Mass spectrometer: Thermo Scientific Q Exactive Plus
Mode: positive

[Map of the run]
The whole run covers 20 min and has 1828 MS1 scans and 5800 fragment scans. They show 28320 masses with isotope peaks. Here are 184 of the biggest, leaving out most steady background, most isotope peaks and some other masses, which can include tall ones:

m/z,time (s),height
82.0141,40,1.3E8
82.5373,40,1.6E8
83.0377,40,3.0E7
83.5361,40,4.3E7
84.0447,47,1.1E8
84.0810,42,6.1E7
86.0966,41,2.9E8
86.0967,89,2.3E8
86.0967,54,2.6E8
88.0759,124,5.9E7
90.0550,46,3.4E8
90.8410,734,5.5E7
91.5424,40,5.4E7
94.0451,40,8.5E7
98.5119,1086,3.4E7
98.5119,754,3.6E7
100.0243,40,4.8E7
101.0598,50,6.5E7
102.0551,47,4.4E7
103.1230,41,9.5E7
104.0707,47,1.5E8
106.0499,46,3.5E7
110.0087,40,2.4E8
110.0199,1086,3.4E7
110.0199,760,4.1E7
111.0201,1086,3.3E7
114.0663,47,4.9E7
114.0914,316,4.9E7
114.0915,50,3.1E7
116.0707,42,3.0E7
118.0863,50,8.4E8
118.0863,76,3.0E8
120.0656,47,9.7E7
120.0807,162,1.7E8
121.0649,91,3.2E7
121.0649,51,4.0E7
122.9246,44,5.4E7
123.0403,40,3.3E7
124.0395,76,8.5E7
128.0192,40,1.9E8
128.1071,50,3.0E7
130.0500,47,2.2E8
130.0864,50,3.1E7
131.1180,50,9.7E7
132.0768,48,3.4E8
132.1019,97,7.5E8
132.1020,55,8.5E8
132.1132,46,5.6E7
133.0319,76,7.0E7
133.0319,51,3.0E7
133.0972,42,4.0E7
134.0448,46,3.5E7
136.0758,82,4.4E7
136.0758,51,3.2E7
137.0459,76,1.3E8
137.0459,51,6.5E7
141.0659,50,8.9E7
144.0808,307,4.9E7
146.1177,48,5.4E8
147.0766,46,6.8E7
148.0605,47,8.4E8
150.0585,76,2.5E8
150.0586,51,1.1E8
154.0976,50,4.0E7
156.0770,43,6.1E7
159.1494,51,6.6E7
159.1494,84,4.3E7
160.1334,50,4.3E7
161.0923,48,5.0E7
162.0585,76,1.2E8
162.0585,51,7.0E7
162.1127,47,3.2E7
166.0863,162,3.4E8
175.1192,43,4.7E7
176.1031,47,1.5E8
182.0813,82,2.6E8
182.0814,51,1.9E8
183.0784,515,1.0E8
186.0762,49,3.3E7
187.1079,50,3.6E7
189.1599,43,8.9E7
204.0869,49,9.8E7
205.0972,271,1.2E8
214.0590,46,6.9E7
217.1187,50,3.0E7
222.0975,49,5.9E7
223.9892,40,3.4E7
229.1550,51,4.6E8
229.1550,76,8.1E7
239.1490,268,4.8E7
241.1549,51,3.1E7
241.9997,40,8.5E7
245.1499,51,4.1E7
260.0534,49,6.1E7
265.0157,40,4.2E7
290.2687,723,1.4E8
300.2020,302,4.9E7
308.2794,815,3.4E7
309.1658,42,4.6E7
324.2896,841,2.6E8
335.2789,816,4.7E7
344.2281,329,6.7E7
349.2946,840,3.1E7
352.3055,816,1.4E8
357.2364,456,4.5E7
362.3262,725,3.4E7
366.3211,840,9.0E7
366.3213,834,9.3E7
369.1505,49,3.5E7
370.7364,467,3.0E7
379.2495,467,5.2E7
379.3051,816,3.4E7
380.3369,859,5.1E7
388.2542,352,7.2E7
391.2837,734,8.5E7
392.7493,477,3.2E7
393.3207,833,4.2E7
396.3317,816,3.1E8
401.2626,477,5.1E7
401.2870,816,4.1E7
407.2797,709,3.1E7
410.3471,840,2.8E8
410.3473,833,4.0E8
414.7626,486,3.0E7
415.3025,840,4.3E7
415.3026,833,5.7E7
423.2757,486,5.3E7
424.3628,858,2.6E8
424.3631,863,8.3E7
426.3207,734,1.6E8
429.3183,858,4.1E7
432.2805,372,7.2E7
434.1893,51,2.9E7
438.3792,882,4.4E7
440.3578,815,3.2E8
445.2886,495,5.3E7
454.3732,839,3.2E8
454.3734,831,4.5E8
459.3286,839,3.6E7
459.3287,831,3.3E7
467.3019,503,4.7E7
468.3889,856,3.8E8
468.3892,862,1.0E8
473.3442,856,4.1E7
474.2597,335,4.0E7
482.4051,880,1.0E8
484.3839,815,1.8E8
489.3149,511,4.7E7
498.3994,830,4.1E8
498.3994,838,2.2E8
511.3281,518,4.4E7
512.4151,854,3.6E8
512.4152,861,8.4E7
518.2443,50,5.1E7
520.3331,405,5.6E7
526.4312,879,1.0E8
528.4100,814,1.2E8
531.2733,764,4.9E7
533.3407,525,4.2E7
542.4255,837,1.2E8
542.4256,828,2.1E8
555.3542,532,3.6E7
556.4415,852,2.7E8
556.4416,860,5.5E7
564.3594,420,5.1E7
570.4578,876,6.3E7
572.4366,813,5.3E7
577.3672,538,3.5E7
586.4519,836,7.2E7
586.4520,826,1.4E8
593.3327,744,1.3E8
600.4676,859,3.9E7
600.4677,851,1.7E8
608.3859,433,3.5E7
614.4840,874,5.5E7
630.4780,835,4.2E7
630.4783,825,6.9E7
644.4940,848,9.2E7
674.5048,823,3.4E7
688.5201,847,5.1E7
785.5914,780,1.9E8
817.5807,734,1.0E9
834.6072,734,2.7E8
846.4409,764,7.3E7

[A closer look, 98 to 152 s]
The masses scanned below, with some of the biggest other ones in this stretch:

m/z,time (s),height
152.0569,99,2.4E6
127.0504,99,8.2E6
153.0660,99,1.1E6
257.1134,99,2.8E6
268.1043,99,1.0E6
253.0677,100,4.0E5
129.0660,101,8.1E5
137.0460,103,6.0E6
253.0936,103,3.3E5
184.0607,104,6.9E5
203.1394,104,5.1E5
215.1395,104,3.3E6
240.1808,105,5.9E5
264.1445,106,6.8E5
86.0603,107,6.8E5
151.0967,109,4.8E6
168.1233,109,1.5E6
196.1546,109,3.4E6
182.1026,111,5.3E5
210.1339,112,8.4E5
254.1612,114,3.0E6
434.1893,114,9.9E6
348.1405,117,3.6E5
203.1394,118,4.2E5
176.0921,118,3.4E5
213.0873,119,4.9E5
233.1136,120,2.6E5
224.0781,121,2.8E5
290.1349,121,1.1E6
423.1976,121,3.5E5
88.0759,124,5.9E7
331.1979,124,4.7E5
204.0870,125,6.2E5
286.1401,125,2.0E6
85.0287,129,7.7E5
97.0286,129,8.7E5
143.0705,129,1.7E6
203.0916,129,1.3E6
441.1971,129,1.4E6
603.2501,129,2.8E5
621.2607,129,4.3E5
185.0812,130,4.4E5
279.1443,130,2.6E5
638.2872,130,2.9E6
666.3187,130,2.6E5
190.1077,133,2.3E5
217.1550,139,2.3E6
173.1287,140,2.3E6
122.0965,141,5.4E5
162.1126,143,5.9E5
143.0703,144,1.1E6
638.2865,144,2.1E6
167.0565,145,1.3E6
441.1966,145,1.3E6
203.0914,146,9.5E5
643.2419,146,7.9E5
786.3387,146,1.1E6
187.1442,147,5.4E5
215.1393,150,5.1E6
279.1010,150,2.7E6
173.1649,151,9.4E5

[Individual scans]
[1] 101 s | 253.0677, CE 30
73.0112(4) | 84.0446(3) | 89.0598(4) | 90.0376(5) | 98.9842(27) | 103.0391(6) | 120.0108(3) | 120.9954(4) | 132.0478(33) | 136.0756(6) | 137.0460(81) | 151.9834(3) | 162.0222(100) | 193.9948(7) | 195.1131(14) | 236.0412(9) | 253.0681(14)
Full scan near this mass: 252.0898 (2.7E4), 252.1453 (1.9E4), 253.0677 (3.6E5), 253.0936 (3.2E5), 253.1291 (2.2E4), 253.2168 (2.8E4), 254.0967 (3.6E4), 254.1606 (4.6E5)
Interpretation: Tentative formulas, best first: C8H17N2O3S2+ 0.93. The first would be C8H16N2O3S2 as [M+H]+. If C8H17N2O3S2+: peaks explained: 236.0412 C8H14NO3S2+, 193.9948 C5H8NO3S2+, 162.0222 C5H8NO3S+, 137.0460 C5H13S2+, 136.0756 C8H10NO+, 132.0478 C5H10NOS+, 120.9954 C3H5O3S+, 103.0391 C4H7O3+, 90.0376 C3H8NS+, 73.0112 C3H5S+. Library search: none. The spectrum may be mixed.

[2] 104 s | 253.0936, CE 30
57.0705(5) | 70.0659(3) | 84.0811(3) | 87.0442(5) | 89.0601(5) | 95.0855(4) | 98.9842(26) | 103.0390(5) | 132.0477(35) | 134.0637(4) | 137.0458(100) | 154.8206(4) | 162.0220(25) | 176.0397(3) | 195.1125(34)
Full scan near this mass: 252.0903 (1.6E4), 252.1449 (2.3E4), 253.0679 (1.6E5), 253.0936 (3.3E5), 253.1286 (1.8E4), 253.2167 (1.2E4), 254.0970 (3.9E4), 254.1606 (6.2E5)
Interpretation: Likely formula C10H12N4O4 ([M+H]+, ion C10H13N4O4+). Some main peaks are unassigned, so the spectrum may be mixed.

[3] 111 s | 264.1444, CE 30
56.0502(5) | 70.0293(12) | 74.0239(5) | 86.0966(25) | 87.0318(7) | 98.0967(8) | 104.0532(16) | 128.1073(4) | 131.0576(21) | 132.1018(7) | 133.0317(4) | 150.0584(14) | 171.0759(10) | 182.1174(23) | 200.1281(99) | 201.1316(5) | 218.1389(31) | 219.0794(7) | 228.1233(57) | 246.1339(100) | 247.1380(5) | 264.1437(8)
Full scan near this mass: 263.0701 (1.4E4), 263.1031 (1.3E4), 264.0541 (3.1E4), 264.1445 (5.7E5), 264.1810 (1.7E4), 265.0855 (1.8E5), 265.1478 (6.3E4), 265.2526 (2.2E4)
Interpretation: Likely formula C11H21NO6 ([M+H]+, ion C11H22NO6+). Confidence 0.96. Likely class: Carboxylic acids and derivatives.
Peak formulas, by exact mass: m/z 56.0502 C3H6N+ | m/z 70.0293 C3H4NO+ | m/z 74.0239 C2H4NO2+ | m/z 86.0966 C5H12N+ | m/z 98.0967 C6H12N+ | m/z 132.1018 C6H14NO2+ | m/z 182.1174 C10H16NO2+ | m/z 200.1281 C10H18NO3+ loss of CH2O2 + H2O | m/z 218.1389 C10H20NO4+ loss of CH2O2 | m/z 228.1233 C11H18NO4+ loss of 2 H2O | m/z 246.1339 C11H20NO5+ loss of H2O | m/z 264.1437 C11H22NO6+ precursor
Possible structures for C11H21NO6 [M+H]+ (probability): 19% CC(C)CC(NCC(=O)C(O)C(O)CO)C(=O)O | 6% CC(C)CC(NCC1(O)OCC(O)C1O)C(=O)O (in silico) | 75% other

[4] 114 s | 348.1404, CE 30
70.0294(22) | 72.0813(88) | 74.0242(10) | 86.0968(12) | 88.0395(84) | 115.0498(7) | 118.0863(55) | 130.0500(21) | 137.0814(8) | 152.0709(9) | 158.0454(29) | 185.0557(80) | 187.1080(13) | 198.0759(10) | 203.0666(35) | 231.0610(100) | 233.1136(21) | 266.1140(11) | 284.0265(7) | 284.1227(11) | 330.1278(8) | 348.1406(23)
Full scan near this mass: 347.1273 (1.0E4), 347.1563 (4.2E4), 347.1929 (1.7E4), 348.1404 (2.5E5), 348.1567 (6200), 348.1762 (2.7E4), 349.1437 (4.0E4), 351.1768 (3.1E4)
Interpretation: Likely formula C13H21N3O8 ([M+H]+, ion C13H22N3O8+). Confidence 0.96.
Peak formulas, by exact mass: m/z 70.0294 C3H4NO+ | m/z 72.0813 C4H10N+ | m/z 74.0242 C2H4NO2+ | m/z 86.0968 C5H12N+ | m/z 88.0395 C3H6NO2+ | m/z 115.0498 C4H7N2O2+ | m/z 118.0863 C5H12NO2+ | m/z 130.0500 C5H8NO3+ | m/z 137.0814 C5H13O4+ | m/z 152.0709 C8H10NO2+ | m/z 158.0454 C6H8NO4+ | m/z 185.0557 C7H9N2O4+ | m/z 187.1080 C8H15N2O3+ | m/z 198.0759 C9H12NO4+ | m/z 203.0666 C7H11N2O5+ | m/z 231.0610 C8H11N2O6+ | m/z 233.1136 C9H17N2O5+ | m/z 266.1140 C12H16N3O4+ | m/z 348.1406 C13H22N3O8+ precursor
Possible structures for C13H21N3O8 [M+H]+ (probability): 47% Asp-Asp-Val, CC(C)C(NC(=O)C(CC(=O)O)NC(=O)C(N)CC(=O)O)C(=O)O | 53% other

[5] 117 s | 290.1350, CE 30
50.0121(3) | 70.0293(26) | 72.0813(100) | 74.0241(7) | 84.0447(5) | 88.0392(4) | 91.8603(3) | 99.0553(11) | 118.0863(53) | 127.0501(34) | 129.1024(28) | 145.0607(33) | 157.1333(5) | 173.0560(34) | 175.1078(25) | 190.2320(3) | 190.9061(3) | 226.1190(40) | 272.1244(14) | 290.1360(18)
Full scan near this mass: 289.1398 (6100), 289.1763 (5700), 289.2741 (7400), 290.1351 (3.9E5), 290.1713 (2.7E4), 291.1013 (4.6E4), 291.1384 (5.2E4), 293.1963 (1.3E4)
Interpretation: Likely formula C11H19N3O6 ([M+H]+, ion C11H20N3O6+). Confidence 0.99. Likely class: Polypeptides.
Peak formulas, by exact mass: m/z 70.0293 C3H4NO+ | m/z 72.0813 C4H10N+ | m/z 74.0241 C2H4NO2+ | m/z 84.0447 C4H6NO+ | m/z 88.0392 C3H6NO2+ | m/z 99.0553 C4H7N2O+ | m/z 118.0863 C5H12NO2+ | m/z 127.0501 C5H7N2O2+ | m/z 129.1024 C6H13N2O+ | m/z 145.0607 C5H9N2O3+ | m/z 157.1333 C8H17N2O+ | m/z 173.0560 C6H9N2O4+ | m/z 175.1078 C7H15N2O3+ | m/z 226.1190 C10H16N3O3+ loss of CH2O2 + H2O | m/z 272.1244 C11H18N3O5+ loss of H2O | m/z 290.1360 C11H20N3O6+ precursor
Possible structures for C11H19N3O6 [M+H]+ (probability): 43% Asp-Gly-Val, CC(C)C(NC(=O)CNC(=O)C(N)CC(=O)O)C(=O)O | 57% other

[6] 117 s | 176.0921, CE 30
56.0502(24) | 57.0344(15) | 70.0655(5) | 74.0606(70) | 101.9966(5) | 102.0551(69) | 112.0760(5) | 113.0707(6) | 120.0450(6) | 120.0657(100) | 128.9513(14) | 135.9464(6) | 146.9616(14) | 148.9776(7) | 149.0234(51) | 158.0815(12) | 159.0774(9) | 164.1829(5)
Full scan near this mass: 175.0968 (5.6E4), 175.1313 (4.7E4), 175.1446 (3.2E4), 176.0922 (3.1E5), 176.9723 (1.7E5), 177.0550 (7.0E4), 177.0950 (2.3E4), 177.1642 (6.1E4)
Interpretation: Likely formula C7H13NO4 ([M+H]+, ion C7H14NO4+). Confidence 0.98. Likely class: Carboxylic acids and derivatives.
Peak formulas, by exact mass: m/z 56.0502 C3H6N+ | m/z 57.0344 C3H5O+ | m/z 70.0655 C4H8N+ | m/z 74.0606 C3H8NO+ | m/z 102.0551 C4H8NO2+ loss of C3H6O2 | m/z 112.0760 C6H10NO+ loss of CH2O2 + H2O | m/z 120.0657 C4H10NO3+ loss of C3H4O | m/z 158.0815 C7H12NO3+ loss of H2O

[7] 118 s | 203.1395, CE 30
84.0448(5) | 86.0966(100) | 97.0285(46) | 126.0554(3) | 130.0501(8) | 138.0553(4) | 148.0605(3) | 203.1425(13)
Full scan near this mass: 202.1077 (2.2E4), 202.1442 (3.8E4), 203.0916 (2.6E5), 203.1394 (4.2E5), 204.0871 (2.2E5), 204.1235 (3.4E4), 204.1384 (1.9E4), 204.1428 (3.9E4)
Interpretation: The ion is C9H19N2O3+. Confidence 1.00. Likely class: Carboxylic acids and derivatives.
Peak formulas, by exact mass: m/z 84.0448 C4H6NO+ | m/z 86.0966 C5H12N+ | m/z 97.0285 C5H5O2+ | m/z 130.0501 C5H8NO3+ loss of C4H11N

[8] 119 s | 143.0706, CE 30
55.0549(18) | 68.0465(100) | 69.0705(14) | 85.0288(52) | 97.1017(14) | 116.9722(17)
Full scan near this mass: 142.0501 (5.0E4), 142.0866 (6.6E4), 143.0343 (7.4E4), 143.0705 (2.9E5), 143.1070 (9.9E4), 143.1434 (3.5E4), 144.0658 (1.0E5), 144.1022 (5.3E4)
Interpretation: The ion is C7H11O3+. This scan alone may not settle the call. The spectrum may be mixed.

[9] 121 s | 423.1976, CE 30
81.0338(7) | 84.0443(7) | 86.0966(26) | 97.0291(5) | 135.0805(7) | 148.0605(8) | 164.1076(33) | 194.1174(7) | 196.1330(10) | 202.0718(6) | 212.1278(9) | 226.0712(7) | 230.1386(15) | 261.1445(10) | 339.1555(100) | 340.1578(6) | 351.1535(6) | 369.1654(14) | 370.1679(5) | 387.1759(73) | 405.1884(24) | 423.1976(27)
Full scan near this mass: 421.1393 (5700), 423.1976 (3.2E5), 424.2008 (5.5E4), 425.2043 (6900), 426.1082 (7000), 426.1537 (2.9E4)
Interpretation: Likely formula C17H30N2O10 ([M+H]+, ion C17H31N2O10+). Confidence 0.98. Likely class: Carboxylic acids and derivatives.
Peak formulas, by exact mass: m/z 81.0338 C5H5O+ | m/z 84.0443 C4H6NO+ | m/z 86.0966 C5H12N+ | m/z 97.0291 C5H5O2+ | m/z 135.0805 C9H11O+ | m/z 148.0605 C5H10NO4+ | m/z 164.1076 C10H14NO+ | m/z 194.1174 C11H16NO2+ | m/z 196.1330 C11H18NO2+ | m/z 202.0718 C8H12NO5+ | m/z 212.1278 C11H18NO3+ | m/z 226.0712 C10H12NO5+ | m/z 230.1386 C11H20NO4+ | m/z 261.1445 C11H21N2O5+ | m/z 339.1555 C16H23N2O6+ | m/z 369.1654 C17H25N2O7+ loss of 3 H2O | m/z 387.1759 C17H27N2O8+ loss of 2 H2O | m/z 405.1884 C17H29N2O9+ loss of H2O | m/z 423.1976 C17H31N2O10+ precursor
Possible structures for C17H30N2O10 [M+H]+ (probability): 14% CC(C)CC(NCC(=O)C(O)C(O)C(O)CO)C(=O)NC(CCC(=O)O)C(=O)O (in silico) | 5% N-Fructosyl isoleucylglutamate, CCC(C)C(NCC1(O)OCC(O)C(O)C1O)C(=O)NC(CCC(=O)O)C(=O)O | 3% CCC(C)C(NCC(=O)C(O)C(O)C(O)CO)C(=O)NC(CCC(=O)O)C(=O)O (in silico) | 78% other

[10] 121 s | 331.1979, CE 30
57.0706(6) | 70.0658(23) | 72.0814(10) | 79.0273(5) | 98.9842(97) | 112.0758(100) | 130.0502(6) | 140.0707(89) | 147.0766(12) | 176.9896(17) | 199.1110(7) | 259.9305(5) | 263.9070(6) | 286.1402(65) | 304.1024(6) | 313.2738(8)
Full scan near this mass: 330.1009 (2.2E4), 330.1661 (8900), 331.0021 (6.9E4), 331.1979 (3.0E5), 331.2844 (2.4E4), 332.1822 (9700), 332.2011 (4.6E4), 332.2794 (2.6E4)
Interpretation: Likely formula C14H26N4O5 ([M+H]+, ion C14H27N4O5+). This scan alone may not settle the call. Confidence 0.92.
Peak formulas, by exact mass: m/z 57.0706 C4H9+ | m/z 70.0658 C4H8N+ | m/z 72.0814 C4H10N+ | m/z 112.0758 C6H10NO+ | m/z 130.0502 C5H8NO3+ | m/z 140.0707 C7H10NO2+ | m/z 147.0766 C5H11N2O3+ | m/z 286.1402 C12H20N3O5+ loss of C2H7N
Possible structures for C14H26N4O5 [M+H]+ (probability): 23% Ala-Leu-Gln, CC(C)CC(NC(=O)C(C)N)C(=O)NC(CCC(N)=O)C(=O)O | 10% Ala-Ile-Gln, CCC(C)C(NC(=O)C(C)N)C(=O)NC(CCC(N)=O)C(=O)O | 67% other

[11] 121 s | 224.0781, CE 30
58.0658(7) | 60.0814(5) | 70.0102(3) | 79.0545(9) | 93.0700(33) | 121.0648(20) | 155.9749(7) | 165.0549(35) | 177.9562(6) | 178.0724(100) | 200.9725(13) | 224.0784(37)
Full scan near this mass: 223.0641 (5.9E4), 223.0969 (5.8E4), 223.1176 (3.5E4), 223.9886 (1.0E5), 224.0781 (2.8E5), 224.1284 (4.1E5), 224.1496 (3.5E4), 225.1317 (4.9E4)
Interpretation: Likely formula C8H9N5O3 ([M+H]+, ion C8H10N5O3+). Confidence 0.95.
Peak formulas, by exact mass: m/z 178.0724 C7H8N5O+ loss of CH2O2 | m/z 224.0784 C8H10N5O3+ precursor
Possible structures for C8H9N5O3 [M+H]+ (probability): 49% 2-[(6-oxo-1,7-dihydropurin-2-yl)amino]propanoic acid, CC(Nc1nc2nc[nH]c2c(=O)[nH]1)C(=O)O | 8% N2-Carboxyethyl-guanine, O=C(O)CCNc1nc2nc[nH]c2c(=O)[nH]1 | 43% other

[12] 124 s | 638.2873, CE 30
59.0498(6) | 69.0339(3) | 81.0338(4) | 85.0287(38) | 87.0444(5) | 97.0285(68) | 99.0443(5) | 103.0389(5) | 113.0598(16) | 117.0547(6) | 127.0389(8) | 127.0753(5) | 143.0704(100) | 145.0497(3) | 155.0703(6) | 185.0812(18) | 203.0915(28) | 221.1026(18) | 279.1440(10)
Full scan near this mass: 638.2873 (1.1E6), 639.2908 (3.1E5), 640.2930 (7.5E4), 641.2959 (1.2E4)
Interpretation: Likely formula C24H44O18 ([M+NH4]+, ion C24H48NO18+). Confidence 0.89. Likely class: Organooxygen compounds.
Peak formulas, by exact mass: m/z 59.0498 C3H7O+ | m/z 81.0338 C5H5O+ | m/z 85.0287 C4H5O2+ | m/z 87.0444 C4H7O2+ | m/z 97.0285 C5H5O2+ | m/z 99.0443 C5H7O2+ | m/z 103.0389 C4H7O3+ | m/z 113.0598 C6H9O2+ | m/z 117.0547 C5H9O3+ | m/z 127.0389 C6H7O3+ | m/z 127.0753 C7H11O2+ | m/z 143.0704 C7H11O3+ | m/z 155.0703 C8H11O3+ | m/z 185.0812 C9H13O4+ | m/z 203.0915 C9H15O5+ | m/z 221.1026 C9H17O6+ | m/z 279.1440 C12H23O7+

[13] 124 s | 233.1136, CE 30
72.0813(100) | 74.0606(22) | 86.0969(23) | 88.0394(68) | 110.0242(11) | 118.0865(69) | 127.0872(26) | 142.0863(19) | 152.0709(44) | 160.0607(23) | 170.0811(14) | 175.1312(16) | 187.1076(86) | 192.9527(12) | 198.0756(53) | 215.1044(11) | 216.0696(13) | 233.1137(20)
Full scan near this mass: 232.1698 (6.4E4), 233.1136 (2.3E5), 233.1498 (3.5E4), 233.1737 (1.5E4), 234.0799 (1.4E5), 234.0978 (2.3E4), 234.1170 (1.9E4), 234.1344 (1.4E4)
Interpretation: Likely formula C9H16N2O5 ([M+H]+, ion C9H17N2O5+). Confidence 0.96. Likely class: Carboxylic acids and derivatives.
Peak formulas, by exact mass: m/z 72.0813 C4H10N+ | m/z 74.0606 C3H8NO+ | m/z 86.0969 C5H12N+ | m/z 88.0394 C3H6NO2+ | m/z 110.0242 C5H4NO2+ | m/z 118.0865 C5H12NO2+ | m/z 127.0872 C6H11N2O+ | m/z 142.0863 C7H12NO2+ loss of C2H5NO3 | m/z 152.0709 C8H10NO2+ | m/z 160.0607 C6H10NO4+ loss of C3H7NO | m/z 170.0811 C8H12NO3+ loss of CH5NO2 | m/z 187.1076 C8H15N2O3+ loss of CH2O2 | m/z 198.0756 C9H12NO4+ loss of H2O + NH3 | m/z 233.1137 C9H17N2O5+ precursor
Possible structures for C9H16N2O5 [M+H]+ (probability): 18% Aspartyl-Valine, CC(C)C(NC(=O)C(N)CC(=O)O)C(=O)O | 82% other

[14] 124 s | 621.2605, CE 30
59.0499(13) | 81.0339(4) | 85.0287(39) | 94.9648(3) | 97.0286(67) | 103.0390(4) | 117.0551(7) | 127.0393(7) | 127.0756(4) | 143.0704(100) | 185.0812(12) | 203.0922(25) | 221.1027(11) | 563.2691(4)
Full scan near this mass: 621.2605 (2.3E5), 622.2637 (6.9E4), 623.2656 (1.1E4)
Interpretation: Elutes with scan 12, and the two masses fit one molecule, C24H44O18, as [M+NH4]+ there and [M+H]+ here. That would make the ion C24H45O18+.
Peak formulas, by exact mass: m/z 59.0499 C3H7O+ | m/z 81.0339 C5H5O+ | m/z 85.0287 C4H5O2+ | m/z 97.0286 C5H5O2+ | m/z 117.0551 C5H9O3+ | m/z 127.0393 C6H7O3+ | m/z 143.0704 C7H11O3+ | m/z 185.0812 C9H13O4+ | m/z 203.0922 C9H15O5+ | m/z 221.1027 C9H17O6+

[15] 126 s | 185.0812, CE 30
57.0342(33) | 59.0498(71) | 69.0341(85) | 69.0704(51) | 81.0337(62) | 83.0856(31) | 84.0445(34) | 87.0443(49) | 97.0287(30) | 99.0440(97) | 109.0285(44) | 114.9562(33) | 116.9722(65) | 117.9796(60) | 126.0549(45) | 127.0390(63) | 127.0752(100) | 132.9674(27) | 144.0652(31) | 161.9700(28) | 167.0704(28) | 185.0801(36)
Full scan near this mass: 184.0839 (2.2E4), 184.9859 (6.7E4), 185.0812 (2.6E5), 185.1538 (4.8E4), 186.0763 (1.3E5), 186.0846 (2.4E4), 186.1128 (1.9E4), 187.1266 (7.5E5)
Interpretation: Elutes with scan 12, which has this ion among its fragments, so it may be a piece formed before the scan. Going by this scan only: The ion is C9H13O4+. Confidence 0.93.
Peak formulas, by exact mass: m/z 57.0342 C3H5O+ | m/z 59.0498 C3H7O+ | m/z 69.0341 C4H5O+ | m/z 69.0704 C5H9+ | m/z 81.0337 C5H5O+ | m/z 83.0856 C6H11+ | m/z 87.0443 C4H7O2+ loss of C5H6O2 | m/z 97.0287 C5H5O2+ loss of C4H8O2 | m/z 99.0440 C5H7O2+ loss of C4H6O2 | m/z 109.0285 C6H5O2+ loss of C3H8O2 | m/z 127.0390 C6H7O3+ loss of C3H6O | m/z 127.0752 C7H11O2+ loss of C2H2O2 | m/z 167.0704 C9H11O3+ loss of H2O | m/z 185.0801 C9H13O4+ precursor

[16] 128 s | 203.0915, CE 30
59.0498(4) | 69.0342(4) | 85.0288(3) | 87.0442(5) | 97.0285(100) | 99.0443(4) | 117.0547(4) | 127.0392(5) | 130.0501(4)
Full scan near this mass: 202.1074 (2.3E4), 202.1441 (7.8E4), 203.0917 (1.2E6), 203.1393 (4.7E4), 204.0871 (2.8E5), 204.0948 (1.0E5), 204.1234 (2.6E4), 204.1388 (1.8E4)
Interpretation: Elutes with scan 12, whose fragments include this mass, so it may be a piece broken off in the ion source. Going by this scan only: The ion is C9H15O5+. Confidence 0.96.
Peak formulas, by exact mass: m/z 87.0442 C4H7O2+ | m/z 97.0285 C5H5O2+ | m/z 127.0392 C6H7O3+ loss of C3H8O2

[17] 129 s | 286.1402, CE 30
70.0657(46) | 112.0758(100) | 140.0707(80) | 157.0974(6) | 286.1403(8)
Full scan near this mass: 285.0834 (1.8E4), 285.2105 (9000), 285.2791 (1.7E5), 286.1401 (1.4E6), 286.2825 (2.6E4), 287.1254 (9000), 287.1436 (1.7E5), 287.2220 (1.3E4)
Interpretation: Likely formula C12H19N3O5 ([M+H]+, ion C12H20N3O5+). Confidence 1.00. Likely class: Carboxylic acids and derivatives.
Peak formulas, by exact mass: m/z 70.0657 C4H8N+ | m/z 112.0758 C6H10NO+ | m/z 140.0707 C7H10NO2+ | m/z 157.0974 C7H13N2O2+ | m/z 286.1403 C12H20N3O5+ precursor
Possible structures for C12H19N3O5 [M+H]+ (probability): 15% CC(=O)N1CCCC1C(=O)NC(CCC(N)=O)C(=O)O (in silico) | 85% other

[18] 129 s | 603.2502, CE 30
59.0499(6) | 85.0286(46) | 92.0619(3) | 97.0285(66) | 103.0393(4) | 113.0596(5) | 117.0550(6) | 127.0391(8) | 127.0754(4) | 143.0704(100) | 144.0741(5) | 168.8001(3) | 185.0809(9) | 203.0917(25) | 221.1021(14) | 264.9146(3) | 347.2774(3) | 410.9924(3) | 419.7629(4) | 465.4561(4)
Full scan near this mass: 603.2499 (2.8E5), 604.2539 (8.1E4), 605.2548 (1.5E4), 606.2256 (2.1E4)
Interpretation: Elutes with scan 12, and together they fit one molecule, C24H44O18, as [M+NH4]+ there and [M+H-H2O]+ here. So this ion is probably C24H43O17+.
Peak formulas, by exact mass: m/z 59.0499 C3H7O+ | m/z 85.0286 C4H5O2+ | m/z 97.0285 C5H5O2+ | m/z 113.0596 C6H9O2+ | m/z 117.0550 C5H9O3+ | m/z 127.0391 C6H7O3+ | m/z 127.0754 C7H11O2+ | m/z 143.0704 C7H11O3+ | m/z 185.0809 C9H13O4+ | m/z 203.0917 C9H15O5+ | m/z 221.1021 C9H17O6+

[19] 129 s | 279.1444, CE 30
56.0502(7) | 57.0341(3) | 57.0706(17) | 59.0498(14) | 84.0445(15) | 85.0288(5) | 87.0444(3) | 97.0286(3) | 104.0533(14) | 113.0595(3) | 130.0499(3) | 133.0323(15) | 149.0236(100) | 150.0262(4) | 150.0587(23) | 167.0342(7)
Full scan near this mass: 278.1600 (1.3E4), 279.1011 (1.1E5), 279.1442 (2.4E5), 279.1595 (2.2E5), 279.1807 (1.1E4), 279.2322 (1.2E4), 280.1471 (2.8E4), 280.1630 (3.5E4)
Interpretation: Small ions: 84.0445 C4H6NO+, 59.0498 C3H7O+, 57.0706 C4H9+, 56.0502 C3H6N+. Often a marker: 84.0445 (glutamate or glutamine fragment); isomers are possible. No formula scored well. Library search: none. The spectrum may be mixed.

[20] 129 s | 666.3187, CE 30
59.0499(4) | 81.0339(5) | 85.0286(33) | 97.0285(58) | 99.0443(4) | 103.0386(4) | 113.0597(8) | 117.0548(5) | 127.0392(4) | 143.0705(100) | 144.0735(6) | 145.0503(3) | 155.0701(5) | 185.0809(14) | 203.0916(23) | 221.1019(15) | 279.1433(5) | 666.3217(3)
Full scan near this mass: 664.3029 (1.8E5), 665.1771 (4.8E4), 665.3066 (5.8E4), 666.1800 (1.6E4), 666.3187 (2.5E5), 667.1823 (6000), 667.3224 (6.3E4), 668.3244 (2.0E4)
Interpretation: Tentative formulas, best first: C26H52NO18+ 0.66. If C26H52NO18+: assigned product ions: 279.1433 C12H23O7+, 221.1019 C9H17O6+, 203.0916 C9H15O5+, 185.0809 C9H13O4+, 155.0701 C8H11O3+, 143.0705 C7H11O3+, 127.0392 C6H7O3+, 117.0548 C5H9O3+, 113.0597 C6H9O2+, 99.0443 C5H7O2+, 97.0285 C5H5O2+, 85.0286 C4H5O2+, 81.0339 C5H5O+. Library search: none.

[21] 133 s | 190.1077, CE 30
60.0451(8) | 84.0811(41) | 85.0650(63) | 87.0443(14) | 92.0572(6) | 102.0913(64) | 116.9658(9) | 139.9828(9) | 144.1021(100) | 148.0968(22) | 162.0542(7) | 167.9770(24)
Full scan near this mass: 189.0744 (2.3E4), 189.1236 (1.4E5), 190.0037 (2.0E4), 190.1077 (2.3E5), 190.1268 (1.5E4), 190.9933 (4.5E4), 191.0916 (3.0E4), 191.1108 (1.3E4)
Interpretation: The ion is C8H16NO4+. Confidence 1.00.
Peak formulas, by exact mass: m/z 60.0451 C2H6NO+ | m/z 84.0811 C5H10N+ | m/z 85.0650 C5H9O+ | m/z 87.0443 C4H7O2+ | m/z 102.0913 C5H12NO+ loss of C3H4O3 | m/z 144.1021 C7H14NO2+ loss of CH2O2 | m/z 148.0968 C6H14NO3+ loss of C2H2O

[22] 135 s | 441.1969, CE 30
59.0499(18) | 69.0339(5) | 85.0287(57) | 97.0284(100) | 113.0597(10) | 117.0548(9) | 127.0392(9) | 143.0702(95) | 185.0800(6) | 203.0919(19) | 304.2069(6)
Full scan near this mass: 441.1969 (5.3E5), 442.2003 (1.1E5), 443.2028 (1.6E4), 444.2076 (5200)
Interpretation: The ion is C18H33O12+. Confidence 0.95.
Peak formulas, by exact mass: m/z 59.0499 C3H7O+ | m/z 69.0339 C4H5O+ | m/z 85.0287 C4H5O2+ | m/z 97.0284 C5H5O2+ | m/z 113.0597 C6H9O2+ | m/z 117.0548 C5H9O3+ | m/z 127.0392 C6H7O3+ | m/z 143.0702 C7H11O3+ | m/z 203.0919 C9H15O5+

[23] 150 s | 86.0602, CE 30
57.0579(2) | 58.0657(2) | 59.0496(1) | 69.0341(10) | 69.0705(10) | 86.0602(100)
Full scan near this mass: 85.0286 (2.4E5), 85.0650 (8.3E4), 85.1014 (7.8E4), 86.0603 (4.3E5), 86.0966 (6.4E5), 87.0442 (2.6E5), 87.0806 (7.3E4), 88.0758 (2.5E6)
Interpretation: Likely formula C4H7NO ([M+H]+, ion C4H8NO+). Confidence 0.94. The spectrum may be mixed.
Peak formulas, by exact mass: m/z 58.0657 C3H8N+ loss of CO | m/z 59.0496 C3H7O+ loss of HCN | m/z 69.0341 C4H5O+ loss of NH3 | m/z 86.0602 C4H8NO+ precursor
Possible structures (probability): 12% 2-Pyrrolidinone, OC1=NCCC1 as [M+H]+ | 4% gamma-Aminobutyric acid, NCCCC(=O)O as [M+H-H2O]+ | 84% other

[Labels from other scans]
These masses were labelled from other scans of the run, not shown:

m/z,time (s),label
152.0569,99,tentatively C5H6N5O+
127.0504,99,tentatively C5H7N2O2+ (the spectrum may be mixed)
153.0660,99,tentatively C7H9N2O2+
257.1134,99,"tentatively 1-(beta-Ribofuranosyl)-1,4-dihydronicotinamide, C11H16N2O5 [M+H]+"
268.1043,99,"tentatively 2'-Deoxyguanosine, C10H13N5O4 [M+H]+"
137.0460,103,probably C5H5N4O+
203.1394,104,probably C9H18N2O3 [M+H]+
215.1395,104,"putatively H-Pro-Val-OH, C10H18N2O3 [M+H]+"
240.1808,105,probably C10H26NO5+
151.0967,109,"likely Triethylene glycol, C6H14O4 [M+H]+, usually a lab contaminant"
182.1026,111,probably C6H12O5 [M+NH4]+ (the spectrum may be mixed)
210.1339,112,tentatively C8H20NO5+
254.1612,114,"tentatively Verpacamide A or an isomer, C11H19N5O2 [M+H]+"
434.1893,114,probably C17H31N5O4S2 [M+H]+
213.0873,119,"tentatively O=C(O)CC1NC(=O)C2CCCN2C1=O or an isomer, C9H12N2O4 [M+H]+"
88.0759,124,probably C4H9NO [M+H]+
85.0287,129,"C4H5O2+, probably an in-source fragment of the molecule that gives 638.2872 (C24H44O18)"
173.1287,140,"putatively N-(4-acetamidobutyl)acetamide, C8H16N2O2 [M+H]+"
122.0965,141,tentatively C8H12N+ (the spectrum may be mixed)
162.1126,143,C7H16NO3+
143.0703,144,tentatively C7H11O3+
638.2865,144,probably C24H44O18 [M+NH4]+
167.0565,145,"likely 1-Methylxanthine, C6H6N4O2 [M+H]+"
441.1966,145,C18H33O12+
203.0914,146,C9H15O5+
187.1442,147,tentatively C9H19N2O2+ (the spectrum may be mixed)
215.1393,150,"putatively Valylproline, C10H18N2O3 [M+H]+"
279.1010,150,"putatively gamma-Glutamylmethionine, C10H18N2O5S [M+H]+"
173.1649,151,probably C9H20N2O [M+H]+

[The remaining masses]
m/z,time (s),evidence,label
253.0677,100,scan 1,unknown
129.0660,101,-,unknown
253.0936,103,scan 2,probably C10H12N4O4 [M+H]+ (the spectrum may be mixed)
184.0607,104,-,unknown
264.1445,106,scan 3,probably C11H21NO6 [M+H]+
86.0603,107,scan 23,probably C4H7NO [M+H]+ (the spectrum may be mixed)
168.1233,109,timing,"probably [M+NH4]+ of the molecule that gives 151.0967 (likely Triethylene glycol), usually a lab contaminant"
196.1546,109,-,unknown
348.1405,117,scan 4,probably C13H21N3O8 [M+H]+
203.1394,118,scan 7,C9H19N2O3+
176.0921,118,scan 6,probably C7H13NO4 [M+H]+
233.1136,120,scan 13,probably C9H16N2O5 [M+H]+
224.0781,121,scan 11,probably C8H9N5O3 [M+H]+
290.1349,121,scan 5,probably C11H19N3O6 [M+H]+
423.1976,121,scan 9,probably C17H30N2O10 [M+H]+
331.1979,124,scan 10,probably C14H26N4O5 [M+H]+
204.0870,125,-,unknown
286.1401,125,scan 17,probably C12H19N3O5 [M+H]+
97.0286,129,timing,probably an in-source fragment of the molecule that gives 638.2872 (C24H44O18)
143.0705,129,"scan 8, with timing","C7H11O3+, probably an in-source fragment of the molecule that gives 638.2872 (C24H44O18)"
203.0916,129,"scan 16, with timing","C9H15O5+, probably an in-source fragment of the molecule that gives 638.2872 (C24H44O18)"
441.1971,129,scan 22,C18H33O12+
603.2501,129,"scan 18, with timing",probably [M+H-H2O]+ of the molecule that gives 638.2872 (C24H44O18)
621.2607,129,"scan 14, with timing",probably [M+H]+ of the molecule that gives 638.2872 (C24H44O18)
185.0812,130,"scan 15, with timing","C9H13O4+, probably an in-source fragment of the molecule that gives 638.2872 (C24H44O18)"
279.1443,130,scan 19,unknown
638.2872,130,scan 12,probably C24H44O18 [M+NH4]+
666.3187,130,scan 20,unknown
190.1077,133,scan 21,C8H16NO4+
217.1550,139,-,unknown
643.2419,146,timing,probably [M+Na]+ of the molecule that gives 638.2865 (C24H44O18)
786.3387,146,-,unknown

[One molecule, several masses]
- At 109 s, 2 masses probably come from one molecule, likely Triethylene glycol (C6H14O4), usually a lab contaminant: 151.0967 [M+H]+ and 168.1233 [M+NH4]+.
- At 130 s, 8 masses probably come from one molecule, C24H44O18: 638.2872 [M+NH4]+, 621.2607 [M+H]+, 603.2501 [M+H-H2O]+, 85.0287 fragment, 97.0286 fragment, 143.0705 fragment, 185.0812 fragment and 203.0916 fragment.
- At 144 s, 2 masses probably come from one molecule, C24H44O18: 638.2865 [M+NH4]+ and 643.2419 [M+Na]+.